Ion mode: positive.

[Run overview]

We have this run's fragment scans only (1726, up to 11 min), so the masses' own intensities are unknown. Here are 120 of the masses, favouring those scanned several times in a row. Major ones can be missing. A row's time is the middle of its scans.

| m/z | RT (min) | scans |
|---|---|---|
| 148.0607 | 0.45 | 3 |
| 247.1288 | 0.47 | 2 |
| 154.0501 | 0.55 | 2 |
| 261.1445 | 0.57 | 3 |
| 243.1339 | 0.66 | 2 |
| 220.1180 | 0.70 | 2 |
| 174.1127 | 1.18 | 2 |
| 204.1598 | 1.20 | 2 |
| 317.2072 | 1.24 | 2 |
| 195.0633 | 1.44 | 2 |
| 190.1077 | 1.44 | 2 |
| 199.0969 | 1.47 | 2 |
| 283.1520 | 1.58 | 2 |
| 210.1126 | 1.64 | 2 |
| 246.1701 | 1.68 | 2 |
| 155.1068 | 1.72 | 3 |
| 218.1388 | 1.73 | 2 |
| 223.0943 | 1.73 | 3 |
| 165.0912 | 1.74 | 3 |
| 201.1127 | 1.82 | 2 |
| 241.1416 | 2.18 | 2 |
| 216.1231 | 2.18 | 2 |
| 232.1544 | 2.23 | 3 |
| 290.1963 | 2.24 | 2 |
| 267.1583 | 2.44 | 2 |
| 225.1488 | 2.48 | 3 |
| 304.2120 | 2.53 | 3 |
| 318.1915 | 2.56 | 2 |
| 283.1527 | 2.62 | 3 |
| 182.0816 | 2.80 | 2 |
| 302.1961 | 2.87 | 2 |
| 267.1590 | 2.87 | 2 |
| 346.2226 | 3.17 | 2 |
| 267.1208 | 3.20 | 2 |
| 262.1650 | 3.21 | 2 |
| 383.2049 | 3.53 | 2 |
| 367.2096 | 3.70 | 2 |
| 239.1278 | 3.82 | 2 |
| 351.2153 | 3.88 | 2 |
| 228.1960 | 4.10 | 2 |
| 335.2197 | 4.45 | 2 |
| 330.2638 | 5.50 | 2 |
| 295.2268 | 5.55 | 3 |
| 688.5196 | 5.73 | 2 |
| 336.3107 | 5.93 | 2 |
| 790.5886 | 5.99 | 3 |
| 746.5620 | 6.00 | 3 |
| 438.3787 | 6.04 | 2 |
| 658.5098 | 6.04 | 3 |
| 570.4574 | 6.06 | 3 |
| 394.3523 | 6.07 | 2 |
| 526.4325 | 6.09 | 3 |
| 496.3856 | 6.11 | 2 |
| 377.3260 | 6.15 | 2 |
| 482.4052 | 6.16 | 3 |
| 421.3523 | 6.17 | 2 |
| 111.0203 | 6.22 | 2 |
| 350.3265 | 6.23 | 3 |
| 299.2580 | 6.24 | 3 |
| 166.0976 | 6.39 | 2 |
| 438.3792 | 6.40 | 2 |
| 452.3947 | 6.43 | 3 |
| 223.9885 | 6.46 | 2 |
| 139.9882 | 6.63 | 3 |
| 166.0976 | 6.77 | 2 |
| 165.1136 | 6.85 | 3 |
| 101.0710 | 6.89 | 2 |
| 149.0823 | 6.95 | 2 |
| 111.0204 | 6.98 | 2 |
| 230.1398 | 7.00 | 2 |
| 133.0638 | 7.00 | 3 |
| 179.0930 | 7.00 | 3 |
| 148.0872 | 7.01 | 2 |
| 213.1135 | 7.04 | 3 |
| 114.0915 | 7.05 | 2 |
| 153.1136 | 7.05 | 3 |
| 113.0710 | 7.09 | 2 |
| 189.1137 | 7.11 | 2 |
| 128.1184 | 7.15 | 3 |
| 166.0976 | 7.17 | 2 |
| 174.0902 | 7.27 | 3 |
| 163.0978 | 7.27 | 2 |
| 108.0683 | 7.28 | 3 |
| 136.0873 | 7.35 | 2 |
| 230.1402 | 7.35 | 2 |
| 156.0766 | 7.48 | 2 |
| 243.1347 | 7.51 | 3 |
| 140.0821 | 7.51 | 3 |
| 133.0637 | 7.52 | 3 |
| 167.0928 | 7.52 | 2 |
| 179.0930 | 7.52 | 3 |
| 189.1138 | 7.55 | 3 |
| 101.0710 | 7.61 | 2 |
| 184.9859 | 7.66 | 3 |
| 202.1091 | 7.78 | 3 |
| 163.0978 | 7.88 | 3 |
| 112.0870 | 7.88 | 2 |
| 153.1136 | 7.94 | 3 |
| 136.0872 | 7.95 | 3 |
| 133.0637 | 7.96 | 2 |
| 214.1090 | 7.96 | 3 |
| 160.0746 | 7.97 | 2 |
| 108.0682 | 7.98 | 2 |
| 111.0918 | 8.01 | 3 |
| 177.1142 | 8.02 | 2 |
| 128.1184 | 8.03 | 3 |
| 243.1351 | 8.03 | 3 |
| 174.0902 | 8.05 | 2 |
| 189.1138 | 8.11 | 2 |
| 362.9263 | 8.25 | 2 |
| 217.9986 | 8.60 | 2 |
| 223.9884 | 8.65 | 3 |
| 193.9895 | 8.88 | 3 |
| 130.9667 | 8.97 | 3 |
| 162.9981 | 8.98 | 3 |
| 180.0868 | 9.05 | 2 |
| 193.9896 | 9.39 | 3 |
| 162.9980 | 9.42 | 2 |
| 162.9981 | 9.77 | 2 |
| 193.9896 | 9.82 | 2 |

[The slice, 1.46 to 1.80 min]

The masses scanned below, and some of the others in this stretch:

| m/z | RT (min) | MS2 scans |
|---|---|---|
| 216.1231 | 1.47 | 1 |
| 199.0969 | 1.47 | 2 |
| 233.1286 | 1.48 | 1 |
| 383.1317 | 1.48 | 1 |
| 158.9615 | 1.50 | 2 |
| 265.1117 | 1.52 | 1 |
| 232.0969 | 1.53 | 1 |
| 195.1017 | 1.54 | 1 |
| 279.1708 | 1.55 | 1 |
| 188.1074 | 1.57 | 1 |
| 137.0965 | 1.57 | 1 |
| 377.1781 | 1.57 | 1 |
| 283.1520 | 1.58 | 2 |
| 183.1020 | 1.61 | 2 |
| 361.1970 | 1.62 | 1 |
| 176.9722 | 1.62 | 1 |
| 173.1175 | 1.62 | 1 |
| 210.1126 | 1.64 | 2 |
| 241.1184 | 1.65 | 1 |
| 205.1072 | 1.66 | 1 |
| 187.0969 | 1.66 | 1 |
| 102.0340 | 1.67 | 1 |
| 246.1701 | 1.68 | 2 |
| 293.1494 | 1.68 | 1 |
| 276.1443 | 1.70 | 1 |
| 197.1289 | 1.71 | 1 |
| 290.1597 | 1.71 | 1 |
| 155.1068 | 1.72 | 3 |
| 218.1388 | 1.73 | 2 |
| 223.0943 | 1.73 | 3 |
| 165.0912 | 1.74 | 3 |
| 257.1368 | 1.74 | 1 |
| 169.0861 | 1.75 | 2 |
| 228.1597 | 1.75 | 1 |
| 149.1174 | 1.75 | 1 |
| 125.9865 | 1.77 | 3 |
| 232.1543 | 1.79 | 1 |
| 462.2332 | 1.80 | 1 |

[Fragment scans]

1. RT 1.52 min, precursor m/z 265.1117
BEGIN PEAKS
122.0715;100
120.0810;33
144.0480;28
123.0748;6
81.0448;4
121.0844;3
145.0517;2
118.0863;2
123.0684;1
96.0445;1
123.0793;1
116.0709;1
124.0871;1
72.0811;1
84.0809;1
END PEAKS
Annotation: Ion formula C12H17N4OS+; adduct and structure open. Class: Diazines.
Annotated peaks:
  m/z 120.0810 C8H10N+
  m/z 122.0715 C6H8N3+
  m/z 144.0480 C6H10NOS+

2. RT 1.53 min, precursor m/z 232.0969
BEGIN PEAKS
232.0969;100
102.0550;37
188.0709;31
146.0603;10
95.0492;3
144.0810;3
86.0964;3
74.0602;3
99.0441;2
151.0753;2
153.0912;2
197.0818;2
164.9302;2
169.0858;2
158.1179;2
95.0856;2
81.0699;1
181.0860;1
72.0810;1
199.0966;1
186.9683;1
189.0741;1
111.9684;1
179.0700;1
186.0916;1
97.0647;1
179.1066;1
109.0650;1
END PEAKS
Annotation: Ion formula C13H14NO3+; adduct and structure open.
Annotated peaks:
  m/z 74.0602 C3H8NO+
  m/z 95.0492 C6H7O+
  m/z 95.0856 C7H11+
  m/z 99.0441 C5H7O2+
  m/z 102.0550 C4H8NO2+
  m/z 144.0810 C10H10N+ loss of C3H4O3
  m/z 146.0603 C9H8NO+ loss of C4H6O2
  m/z 151.0753 C9H11O2+ loss of C4H3NO
  m/z 188.0709 C11H10NO2+ loss of C2H4O
  m/z 232.0969 C13H14NO3+ precursor

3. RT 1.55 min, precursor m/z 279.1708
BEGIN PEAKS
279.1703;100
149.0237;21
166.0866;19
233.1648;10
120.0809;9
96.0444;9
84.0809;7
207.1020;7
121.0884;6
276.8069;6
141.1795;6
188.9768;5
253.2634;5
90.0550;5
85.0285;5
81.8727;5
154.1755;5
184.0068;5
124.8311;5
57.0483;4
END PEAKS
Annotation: Tentative composition C15H23N2O3+.
Annotated peaks:
  m/z 84.0809 C5H10N+
  m/z 85.0285 C4H5O2+
  m/z 90.0550 C3H8NO2+
  m/z 96.0444 C5H6NO+
  m/z 120.0809 C8H10N+
  m/z 121.0884 C8H11N+•
  m/z 149.0237 C8H5O3+
  m/z 166.0866 C9H12NO2+
  m/z 207.1020 C12H15O3+ loss of C3H8N2
  m/z 233.1648 C14H21N2O+ loss of CH2O2
  m/z 279.1703 C15H23N2O3+ precursor

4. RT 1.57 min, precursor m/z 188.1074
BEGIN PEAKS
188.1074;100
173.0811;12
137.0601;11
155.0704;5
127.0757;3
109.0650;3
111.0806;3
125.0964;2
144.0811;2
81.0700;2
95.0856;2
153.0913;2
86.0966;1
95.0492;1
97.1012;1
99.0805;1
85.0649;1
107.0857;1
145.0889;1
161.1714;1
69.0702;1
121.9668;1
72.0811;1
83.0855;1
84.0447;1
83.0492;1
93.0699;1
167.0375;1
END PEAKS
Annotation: Tentative composition C12H14NO+. A better scan would help confirm this.

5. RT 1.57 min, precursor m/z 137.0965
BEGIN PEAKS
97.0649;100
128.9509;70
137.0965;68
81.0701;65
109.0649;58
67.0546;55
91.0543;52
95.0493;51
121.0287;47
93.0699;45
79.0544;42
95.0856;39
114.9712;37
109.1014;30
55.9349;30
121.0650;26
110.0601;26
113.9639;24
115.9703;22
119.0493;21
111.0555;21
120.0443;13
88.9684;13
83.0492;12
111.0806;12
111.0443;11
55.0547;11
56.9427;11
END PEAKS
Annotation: Ion formula C9H13O+; adduct and structure open.
Annotated peaks:
  m/z 55.0547 C4H7+ loss of C5H6O
  m/z 67.0546 C5H7+ loss of C4H6O
  m/z 79.0544 C6H7+ loss of C3H6O
  m/z 81.0701 C6H9+ loss of C3H4O
  m/z 83.0492 C5H7O+ loss of C4H6
  m/z 91.0543 C7H7+ loss of C2H6O
  m/z 93.0699 C7H9+ loss of C2H4O
  m/z 95.0493 C6H7O+ loss of C3H6
  m/z 95.0856 C7H11+ loss of C2H2O
  m/z 97.0649 C6H9O+ loss of C3H4
  m/z 109.0649 C7H9O+ loss of C2H4
  m/z 109.1014 C8H13+ loss of CO
  m/z 111.0806 C7H11O+ loss of C2H2
  m/z 121.0650 C8H9O+ loss of CH4
  m/z 137.0965 C9H13O+ precursor

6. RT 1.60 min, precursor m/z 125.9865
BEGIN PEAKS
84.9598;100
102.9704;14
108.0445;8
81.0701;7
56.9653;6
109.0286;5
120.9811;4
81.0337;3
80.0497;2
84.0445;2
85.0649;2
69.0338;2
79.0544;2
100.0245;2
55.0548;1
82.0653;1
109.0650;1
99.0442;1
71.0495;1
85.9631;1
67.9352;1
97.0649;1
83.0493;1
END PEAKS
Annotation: Reads as calcium adduct ion (CaC3H4NO2+).

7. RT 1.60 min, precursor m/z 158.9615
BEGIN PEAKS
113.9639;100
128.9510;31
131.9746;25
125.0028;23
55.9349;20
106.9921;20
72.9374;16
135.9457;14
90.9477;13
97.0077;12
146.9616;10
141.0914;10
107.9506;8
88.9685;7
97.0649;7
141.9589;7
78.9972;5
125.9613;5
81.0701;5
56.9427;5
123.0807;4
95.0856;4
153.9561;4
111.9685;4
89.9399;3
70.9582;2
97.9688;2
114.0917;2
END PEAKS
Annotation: Likely salt cluster ion.

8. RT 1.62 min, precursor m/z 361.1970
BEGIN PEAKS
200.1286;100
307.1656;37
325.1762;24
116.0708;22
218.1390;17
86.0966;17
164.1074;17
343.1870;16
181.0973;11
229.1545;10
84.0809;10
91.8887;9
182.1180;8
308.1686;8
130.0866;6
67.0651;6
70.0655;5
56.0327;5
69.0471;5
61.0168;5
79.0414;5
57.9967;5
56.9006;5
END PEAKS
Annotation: Ion C16H29N2O7+, likely [M+H]+ of C16H28N2O7; structure open.
Annotated peaks:
  m/z 70.0655 C4H8N+
  m/z 84.0809 C5H10N+
  m/z 86.0966 C5H12N+
  m/z 116.0708 C5H10NO2+
  m/z 130.0866 C6H12NO2+
  m/z 164.1074 C10H14NO+
  m/z 181.0973 C9H13N2O2+
  m/z 182.1180 C10H16NO2+
  m/z 200.1286 C10H18NO3+
  m/z 218.1390 C10H20NO4+
  m/z 229.1545 C11H21N2O3+
  m/z 307.1656 C16H23N2O4+ loss of 3 H2O
  m/z 325.1762 C16H25N2O5+ loss of 2 H2O
  m/z 343.1870 C16H27N2O6+ loss of H2O

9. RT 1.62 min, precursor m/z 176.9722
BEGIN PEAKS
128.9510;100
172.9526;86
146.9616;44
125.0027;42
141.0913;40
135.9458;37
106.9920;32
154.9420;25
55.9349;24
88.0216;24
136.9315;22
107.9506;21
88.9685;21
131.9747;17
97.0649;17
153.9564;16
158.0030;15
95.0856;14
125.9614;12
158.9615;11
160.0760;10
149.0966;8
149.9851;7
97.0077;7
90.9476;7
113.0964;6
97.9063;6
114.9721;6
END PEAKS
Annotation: Likely inorganic or metal-containing ion.

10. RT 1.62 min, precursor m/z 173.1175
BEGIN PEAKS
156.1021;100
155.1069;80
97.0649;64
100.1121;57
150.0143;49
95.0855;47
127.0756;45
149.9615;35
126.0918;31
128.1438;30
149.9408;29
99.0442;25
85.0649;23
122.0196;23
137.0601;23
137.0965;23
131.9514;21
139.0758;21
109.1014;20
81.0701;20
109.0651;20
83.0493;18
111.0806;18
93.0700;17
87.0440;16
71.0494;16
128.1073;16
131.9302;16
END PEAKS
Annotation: Mass differences fit H2O to 155.1069, 2 H2O to 137.0965, C2H6O to 127.0756, CH2O2 + H2O to 109.1014. Low-mass fragments fit 155.1069 C9H15O2+, 128.1073 C7H14NO+, 127.0756 C7H11O2+, 126.0918 C7H12NO+, 111.0806 C7H11O+, 109.1014 C8H13+, 100.1121 C6H14N+, 99.0442 C5H7O2+, 97.0649 C6H9O+, 95.0855 C7H11+, 87.0440 C4H7O2+, 85.0649 C5H9O+, 83.0493 C5H7O+, 81.0701 C6H9+, 71.0494 C4H7O+. No formula scored well. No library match.

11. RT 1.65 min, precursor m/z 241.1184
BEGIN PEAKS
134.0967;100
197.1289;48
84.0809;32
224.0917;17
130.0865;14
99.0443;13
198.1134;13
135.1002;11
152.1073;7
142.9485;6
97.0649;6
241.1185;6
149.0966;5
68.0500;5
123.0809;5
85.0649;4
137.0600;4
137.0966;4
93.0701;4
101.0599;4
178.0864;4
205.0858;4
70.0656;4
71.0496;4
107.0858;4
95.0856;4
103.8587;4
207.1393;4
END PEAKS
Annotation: Ion formula C11H17N2O4+; adduct and structure open.
Annotated peaks:
  m/z 68.0500 C4H6N+
  m/z 70.0656 C4H8N+
  m/z 71.0496 C4H7O+
  m/z 84.0809 C5H10N+
  m/z 85.0649 C5H9O+
  m/z 93.0701 C7H9+
  m/z 97.0649 C6H9O+
  m/z 99.0443 C5H7O2+
  m/z 101.0599 C5H9O2+
  m/z 123.0809 C8H11O+
  m/z 130.0865 C6H12NO2+
  m/z 134.0967 C9H12N+
  m/z 137.0600 C8H9O2+
  m/z 137.0966 C9H13O+
  m/z 149.0966 C10H13O+ loss of CH4N2O3
  m/z 152.1073 C9H14NO+ loss of C2H3NO3
  m/z 178.0864 C10H12NO2+ loss of CH5NO2
  m/z 197.1289 C10H17N2O2+ loss of CO2
  m/z 198.1134 C10H16NO3+ loss of HNCO
  m/z 224.0917 C11H14NO4+ loss of NH3
  m/z 241.1185 C11H17N2O4+ precursor

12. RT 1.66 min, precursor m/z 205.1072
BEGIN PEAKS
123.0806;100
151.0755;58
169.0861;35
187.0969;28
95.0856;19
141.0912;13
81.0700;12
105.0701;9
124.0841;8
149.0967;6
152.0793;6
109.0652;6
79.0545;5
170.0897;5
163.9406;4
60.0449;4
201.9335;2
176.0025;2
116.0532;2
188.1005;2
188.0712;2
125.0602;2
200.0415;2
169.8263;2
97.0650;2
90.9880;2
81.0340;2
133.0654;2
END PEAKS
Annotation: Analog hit: Hydroxysebacic acid | O=C(O)CCCCCCC(O)CC(=O)O | [M+H]+ | delta -14.0157 | -CH2. Likely C9H16O5, observed as [M+H]+. Treat the relationship as a lead only.
Annotated peaks:
  m/z 79.0545 C6H7+
  m/z 81.0340 C5H5O+
  m/z 81.0700 C6H9+
  m/z 95.0856 C7H11+
  m/z 105.0701 C8H9+
  m/z 109.0652 C7H9O+
  m/z 123.0806 C8H11O+
  m/z 133.0654 C9H9O+
  m/z 141.0912 C8H13O2+ loss of CH2O2 + H2O
  m/z 151.0755 C9H11O2+ loss of 3 H2O
  m/z 169.0861 C9H13O3+ loss of 2 H2O
  m/z 187.0969 C9H15O4+ loss of H2O

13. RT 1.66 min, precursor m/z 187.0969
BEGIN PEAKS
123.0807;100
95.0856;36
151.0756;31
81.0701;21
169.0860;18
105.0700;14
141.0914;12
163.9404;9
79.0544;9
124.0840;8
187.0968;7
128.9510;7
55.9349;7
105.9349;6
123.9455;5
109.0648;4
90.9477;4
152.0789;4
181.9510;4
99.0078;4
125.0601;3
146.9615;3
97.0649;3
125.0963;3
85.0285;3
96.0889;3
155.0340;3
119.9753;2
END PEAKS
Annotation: Comes out with scan 12, and together they fit one molecule, C9H16O5, as [M+H]+ there and [M+H-H2O]+ here. That would make the ion C9H15O4+.
Annotated peaks:
  m/z 79.0544 C6H7+
  m/z 81.0701 C6H9+
  m/z 85.0285 C4H5O2+
  m/z 95.0856 C7H11+ loss of C2H4O4
  m/z 105.0700 C8H9+
  m/z 109.0648 C7H9O+ loss of C2H6O3
  m/z 123.0807 C8H11O+ loss of CH2O2 + H2O
  m/z 125.0963 C8H13O+ loss of CH2O3
  m/z 141.0914 C8H13O2+ loss of CH2O2
  m/z 151.0756 C9H11O2+ loss of 2 H2O
  m/z 169.0860 C9H13O3+ loss of H2O
  m/z 187.0968 C9H15O4+ precursor

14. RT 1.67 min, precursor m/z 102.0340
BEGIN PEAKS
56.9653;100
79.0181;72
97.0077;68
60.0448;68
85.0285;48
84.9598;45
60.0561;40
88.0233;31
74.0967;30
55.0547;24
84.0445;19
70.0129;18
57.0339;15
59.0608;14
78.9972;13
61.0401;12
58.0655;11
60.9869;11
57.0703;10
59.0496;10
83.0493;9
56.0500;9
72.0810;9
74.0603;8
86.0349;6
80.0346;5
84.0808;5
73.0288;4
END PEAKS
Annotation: No formula scored well. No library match.

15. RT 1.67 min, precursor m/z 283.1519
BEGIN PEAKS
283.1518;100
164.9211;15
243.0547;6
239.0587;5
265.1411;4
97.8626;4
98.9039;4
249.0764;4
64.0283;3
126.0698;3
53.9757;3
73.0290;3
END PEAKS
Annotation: Tentative composition C13H24NaO5+. This ion alone may not settle the call.

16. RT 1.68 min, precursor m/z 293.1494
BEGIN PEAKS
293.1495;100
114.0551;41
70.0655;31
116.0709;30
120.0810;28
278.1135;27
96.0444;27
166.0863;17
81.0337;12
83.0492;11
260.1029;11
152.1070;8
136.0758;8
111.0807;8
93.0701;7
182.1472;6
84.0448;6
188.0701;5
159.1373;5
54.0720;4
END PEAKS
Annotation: Tentative composition C15H21N2O4+. A better scan would help confirm this.
Annotated peaks:
  m/z 70.0655 C4H8N+
  m/z 81.0337 C5H5O+
  m/z 83.0492 C5H7O+
  m/z 84.0448 C4H6NO+
  m/z 93.0701 C7H9+
  m/z 96.0444 C5H6NO+
  m/z 111.0807 C7H11O+
  m/z 114.0551 C5H8NO2+
  m/z 116.0709 C5H10NO2+
  m/z 120.0810 C8H10N+
  m/z 136.0758 C8H10NO+
  m/z 152.1070 C9H14NO+
  m/z 166.0863 C9H12NO2+
  m/z 188.0701 C11H10NO2+
  m/z 293.1495 C15H21N2O4+ precursor

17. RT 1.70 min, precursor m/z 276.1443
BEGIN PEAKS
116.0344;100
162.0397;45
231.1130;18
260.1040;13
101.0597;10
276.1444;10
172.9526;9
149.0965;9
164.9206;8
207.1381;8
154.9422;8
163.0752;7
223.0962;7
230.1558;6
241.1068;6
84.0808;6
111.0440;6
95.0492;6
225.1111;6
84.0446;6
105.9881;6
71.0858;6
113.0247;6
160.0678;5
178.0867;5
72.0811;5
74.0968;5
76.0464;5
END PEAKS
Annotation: Tentative composition C12H22NO6+. A better scan would help confirm this.
Annotated peaks:
  m/z 71.0858 C5H11+
  m/z 72.0811 C4H10N+
  m/z 74.0968 C4H12N+
  m/z 84.0446 C4H6NO+
  m/z 84.0808 C5H10N+
  m/z 95.0492 C6H7O+
  m/z 101.0597 C5H9O2+
  m/z 111.0440 C6H7O2+
  m/z 116.0344 C4H6NO3+
  m/z 149.0965 C10H13O+
  m/z 162.0397 C5H8NO5+
  m/z 163.0752 C10H11O2+
  m/z 178.0867 C10H12NO2+
  m/z 223.0962 C12H15O4+ loss of 2 H2O + NH3
  m/z 241.1068 C12H17O5+ loss of H2O + NH3
  m/z 276.1444 C12H22NO6+ precursor

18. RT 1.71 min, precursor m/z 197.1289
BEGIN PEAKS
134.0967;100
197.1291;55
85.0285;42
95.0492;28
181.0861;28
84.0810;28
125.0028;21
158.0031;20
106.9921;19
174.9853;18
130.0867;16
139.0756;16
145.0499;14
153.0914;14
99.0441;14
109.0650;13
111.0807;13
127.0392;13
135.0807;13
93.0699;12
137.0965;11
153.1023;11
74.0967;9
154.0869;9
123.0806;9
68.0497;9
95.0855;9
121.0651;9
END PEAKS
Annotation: Low-mass fragments fit 154.0869 C8H12NO2+, 153.1023 C8H13N2O+, 153.0914 C9H13O2+, 139.0756 C8H11O2+, 137.0965 C9H13O+, 135.0807 C9H11O+, 134.0967 C9H12N+, 130.0867 C6H12NO2+, 123.0806 C8H11O+, 121.0651 C8H9O+, 111.0807 C7H11O+, 109.0650 C7H9O+, 99.0441 C5H7O2+, 95.0855 C7H11+, 95.0492 C6H7O+, 93.0699 C7H9+, 85.0285 C4H5O2+, 84.0810 C5H10N+, 74.0967 C4H12N+, 68.0497 C4H6N+. Commonly read as 84.0810 (lysine or pipecolate immonium), though other structures fit. Formula candidates: C10H17N2O2+, score 0.22. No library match.

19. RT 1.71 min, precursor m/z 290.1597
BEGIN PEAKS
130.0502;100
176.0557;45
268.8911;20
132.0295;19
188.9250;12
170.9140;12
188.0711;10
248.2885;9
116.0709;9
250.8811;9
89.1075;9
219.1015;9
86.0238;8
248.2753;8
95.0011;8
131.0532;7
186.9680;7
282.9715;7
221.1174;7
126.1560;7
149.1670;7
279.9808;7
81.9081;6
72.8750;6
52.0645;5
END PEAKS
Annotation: Tentative composition C13H24NO6+.
Annotated peaks:
  m/z 86.0238 C3H4NO2+
  m/z 116.0709 C5H10NO2+
  m/z 130.0502 C5H8NO3+
  m/z 132.0295 C4H6NO4+
  m/z 176.0557 C6H10NO5+
  m/z 188.0711 C11H10NO2+
  m/z 219.1015 C13H15O3+

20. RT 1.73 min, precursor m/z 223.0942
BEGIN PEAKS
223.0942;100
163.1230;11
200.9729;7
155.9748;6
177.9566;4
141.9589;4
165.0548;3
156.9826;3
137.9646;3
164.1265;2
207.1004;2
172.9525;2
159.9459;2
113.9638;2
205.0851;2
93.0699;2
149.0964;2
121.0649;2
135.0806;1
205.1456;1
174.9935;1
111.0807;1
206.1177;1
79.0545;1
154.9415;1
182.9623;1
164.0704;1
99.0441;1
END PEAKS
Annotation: Tentative composition C10H16NaO4+. A better scan would help confirm this.

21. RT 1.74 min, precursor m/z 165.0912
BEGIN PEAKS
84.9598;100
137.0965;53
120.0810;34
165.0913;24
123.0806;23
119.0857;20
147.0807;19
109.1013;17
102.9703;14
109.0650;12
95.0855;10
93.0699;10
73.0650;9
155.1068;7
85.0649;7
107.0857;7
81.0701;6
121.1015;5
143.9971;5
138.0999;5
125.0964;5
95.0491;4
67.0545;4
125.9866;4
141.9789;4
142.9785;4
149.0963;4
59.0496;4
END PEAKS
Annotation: Mass differences fit H2O to 147.0807, CO to 137.0965, C2H2O to 123.0806, CH2O2 to 119.0857. Low-mass fragments fit 137.0965 C9H13O+, 123.0806 C8H11O+, 121.1015 C9H13+, 120.0810 C8H10N+, 119.0857 C9H11+, 109.1013 C8H13+, 109.0650 C7H9O+, 107.0857 C8H11+, 95.0855 C7H11+, 93.0699 C7H9+, 85.0649 C5H9O+, 81.0701 C6H9+, 73.0650 C4H9O+. Commonly read as 120.0810 (phenylalanine immonium), though other structures fit. No formula scored well. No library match.

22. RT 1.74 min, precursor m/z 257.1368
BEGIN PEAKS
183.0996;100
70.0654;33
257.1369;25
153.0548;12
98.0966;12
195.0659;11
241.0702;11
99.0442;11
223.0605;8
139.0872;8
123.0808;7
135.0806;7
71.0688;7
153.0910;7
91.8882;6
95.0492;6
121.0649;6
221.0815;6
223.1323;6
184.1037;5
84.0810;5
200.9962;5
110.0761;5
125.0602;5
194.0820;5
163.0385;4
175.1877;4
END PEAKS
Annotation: Low-mass fragments fit 153.0548 C8H9O3+, 139.0872 C7H11N2O+, 135.0806 C9H11O+, 123.0808 C8H11O+, 121.0649 C8H9O+, 99.0442 C5H7O2+, 98.0966 C6H12N+, 95.0492 C6H7O+, 84.0810 C5H10N+, 70.0654 C4H8N+. Commonly read as 70.0654 (proline immonium), though other structures fit. No formula scored well. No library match.

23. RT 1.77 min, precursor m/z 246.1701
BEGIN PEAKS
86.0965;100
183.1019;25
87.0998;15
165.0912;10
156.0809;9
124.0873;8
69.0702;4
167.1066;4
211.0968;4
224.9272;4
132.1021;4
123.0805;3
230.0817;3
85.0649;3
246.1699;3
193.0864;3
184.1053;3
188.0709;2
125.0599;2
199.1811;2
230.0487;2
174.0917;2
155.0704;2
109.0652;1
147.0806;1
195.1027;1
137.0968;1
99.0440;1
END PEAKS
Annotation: Ion formula C12H24NO4+; adduct and structure open.
Annotated peaks:
  m/z 69.0702 C5H9+
  m/z 86.0965 C5H12N+
  m/z 165.0912 C10H13O2+
  m/z 167.1066 C10H15O2+
  m/z 183.1019 C10H15O3+
  m/z 246.1699 C12H24NO4+ precursor

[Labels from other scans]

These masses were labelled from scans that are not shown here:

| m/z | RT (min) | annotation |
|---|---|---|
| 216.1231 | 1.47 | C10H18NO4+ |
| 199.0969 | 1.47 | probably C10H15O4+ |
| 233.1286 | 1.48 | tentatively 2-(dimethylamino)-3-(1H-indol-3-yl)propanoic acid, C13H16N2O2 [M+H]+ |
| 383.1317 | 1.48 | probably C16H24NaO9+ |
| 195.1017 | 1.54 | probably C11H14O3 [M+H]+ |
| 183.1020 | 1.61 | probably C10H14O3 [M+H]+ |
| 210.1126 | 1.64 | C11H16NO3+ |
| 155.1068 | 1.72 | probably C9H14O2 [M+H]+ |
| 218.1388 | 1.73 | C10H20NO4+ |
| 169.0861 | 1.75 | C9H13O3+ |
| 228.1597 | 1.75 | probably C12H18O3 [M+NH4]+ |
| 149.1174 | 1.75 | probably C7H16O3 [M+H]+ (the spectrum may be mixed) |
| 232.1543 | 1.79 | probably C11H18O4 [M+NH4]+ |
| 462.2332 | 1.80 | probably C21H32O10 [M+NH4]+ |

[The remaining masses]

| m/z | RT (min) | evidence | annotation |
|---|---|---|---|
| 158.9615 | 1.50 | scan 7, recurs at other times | probably a salt cluster ion (perhaps background, or a peak's tail) |
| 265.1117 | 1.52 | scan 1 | C12H17N4OS+ |
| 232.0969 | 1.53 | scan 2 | C13H14NO3+ |
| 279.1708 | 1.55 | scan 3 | tentatively C15H23N2O3+ |
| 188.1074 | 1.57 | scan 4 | tentatively C12H14NO+ |
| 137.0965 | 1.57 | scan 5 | C9H13O+ |
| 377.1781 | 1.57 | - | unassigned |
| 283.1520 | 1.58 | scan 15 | tentatively C13H24NaO5+ |
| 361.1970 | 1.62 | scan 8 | probably C16H28N2O7 [M+H]+ |
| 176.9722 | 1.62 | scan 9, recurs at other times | probably an inorganic or metal-containing ion (perhaps background, or a peak's tail) |
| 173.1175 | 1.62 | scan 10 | unassigned |
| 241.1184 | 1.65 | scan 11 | C11H17N2O4+ |
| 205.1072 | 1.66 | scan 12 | probably C9H16O5 [M+H]+ |
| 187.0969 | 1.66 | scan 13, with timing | probably [M+H-H2O]+ of the molecule that gives 205.1072 (C9H16O5) |
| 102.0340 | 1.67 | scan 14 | unassigned |
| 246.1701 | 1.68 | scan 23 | C12H24NO4+ |
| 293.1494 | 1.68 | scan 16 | tentatively C15H21N2O4+ |
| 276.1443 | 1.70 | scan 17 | tentatively C12H22NO6+ |
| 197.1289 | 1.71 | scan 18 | unassigned |
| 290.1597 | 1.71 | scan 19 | tentatively C13H24NO6+ |
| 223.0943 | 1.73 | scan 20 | tentatively C10H16NaO4+ |
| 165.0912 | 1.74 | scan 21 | unassigned |
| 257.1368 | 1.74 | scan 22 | unassigned |
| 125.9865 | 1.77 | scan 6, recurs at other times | probably a calcium adduct ion (perhaps background, or a peak's tail) |

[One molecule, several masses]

- At 1.66 min, 2 masses probably come from one molecule, C9H16O5: 205.1072 [M+H]+ and 187.0969 [M+H-H2O]+.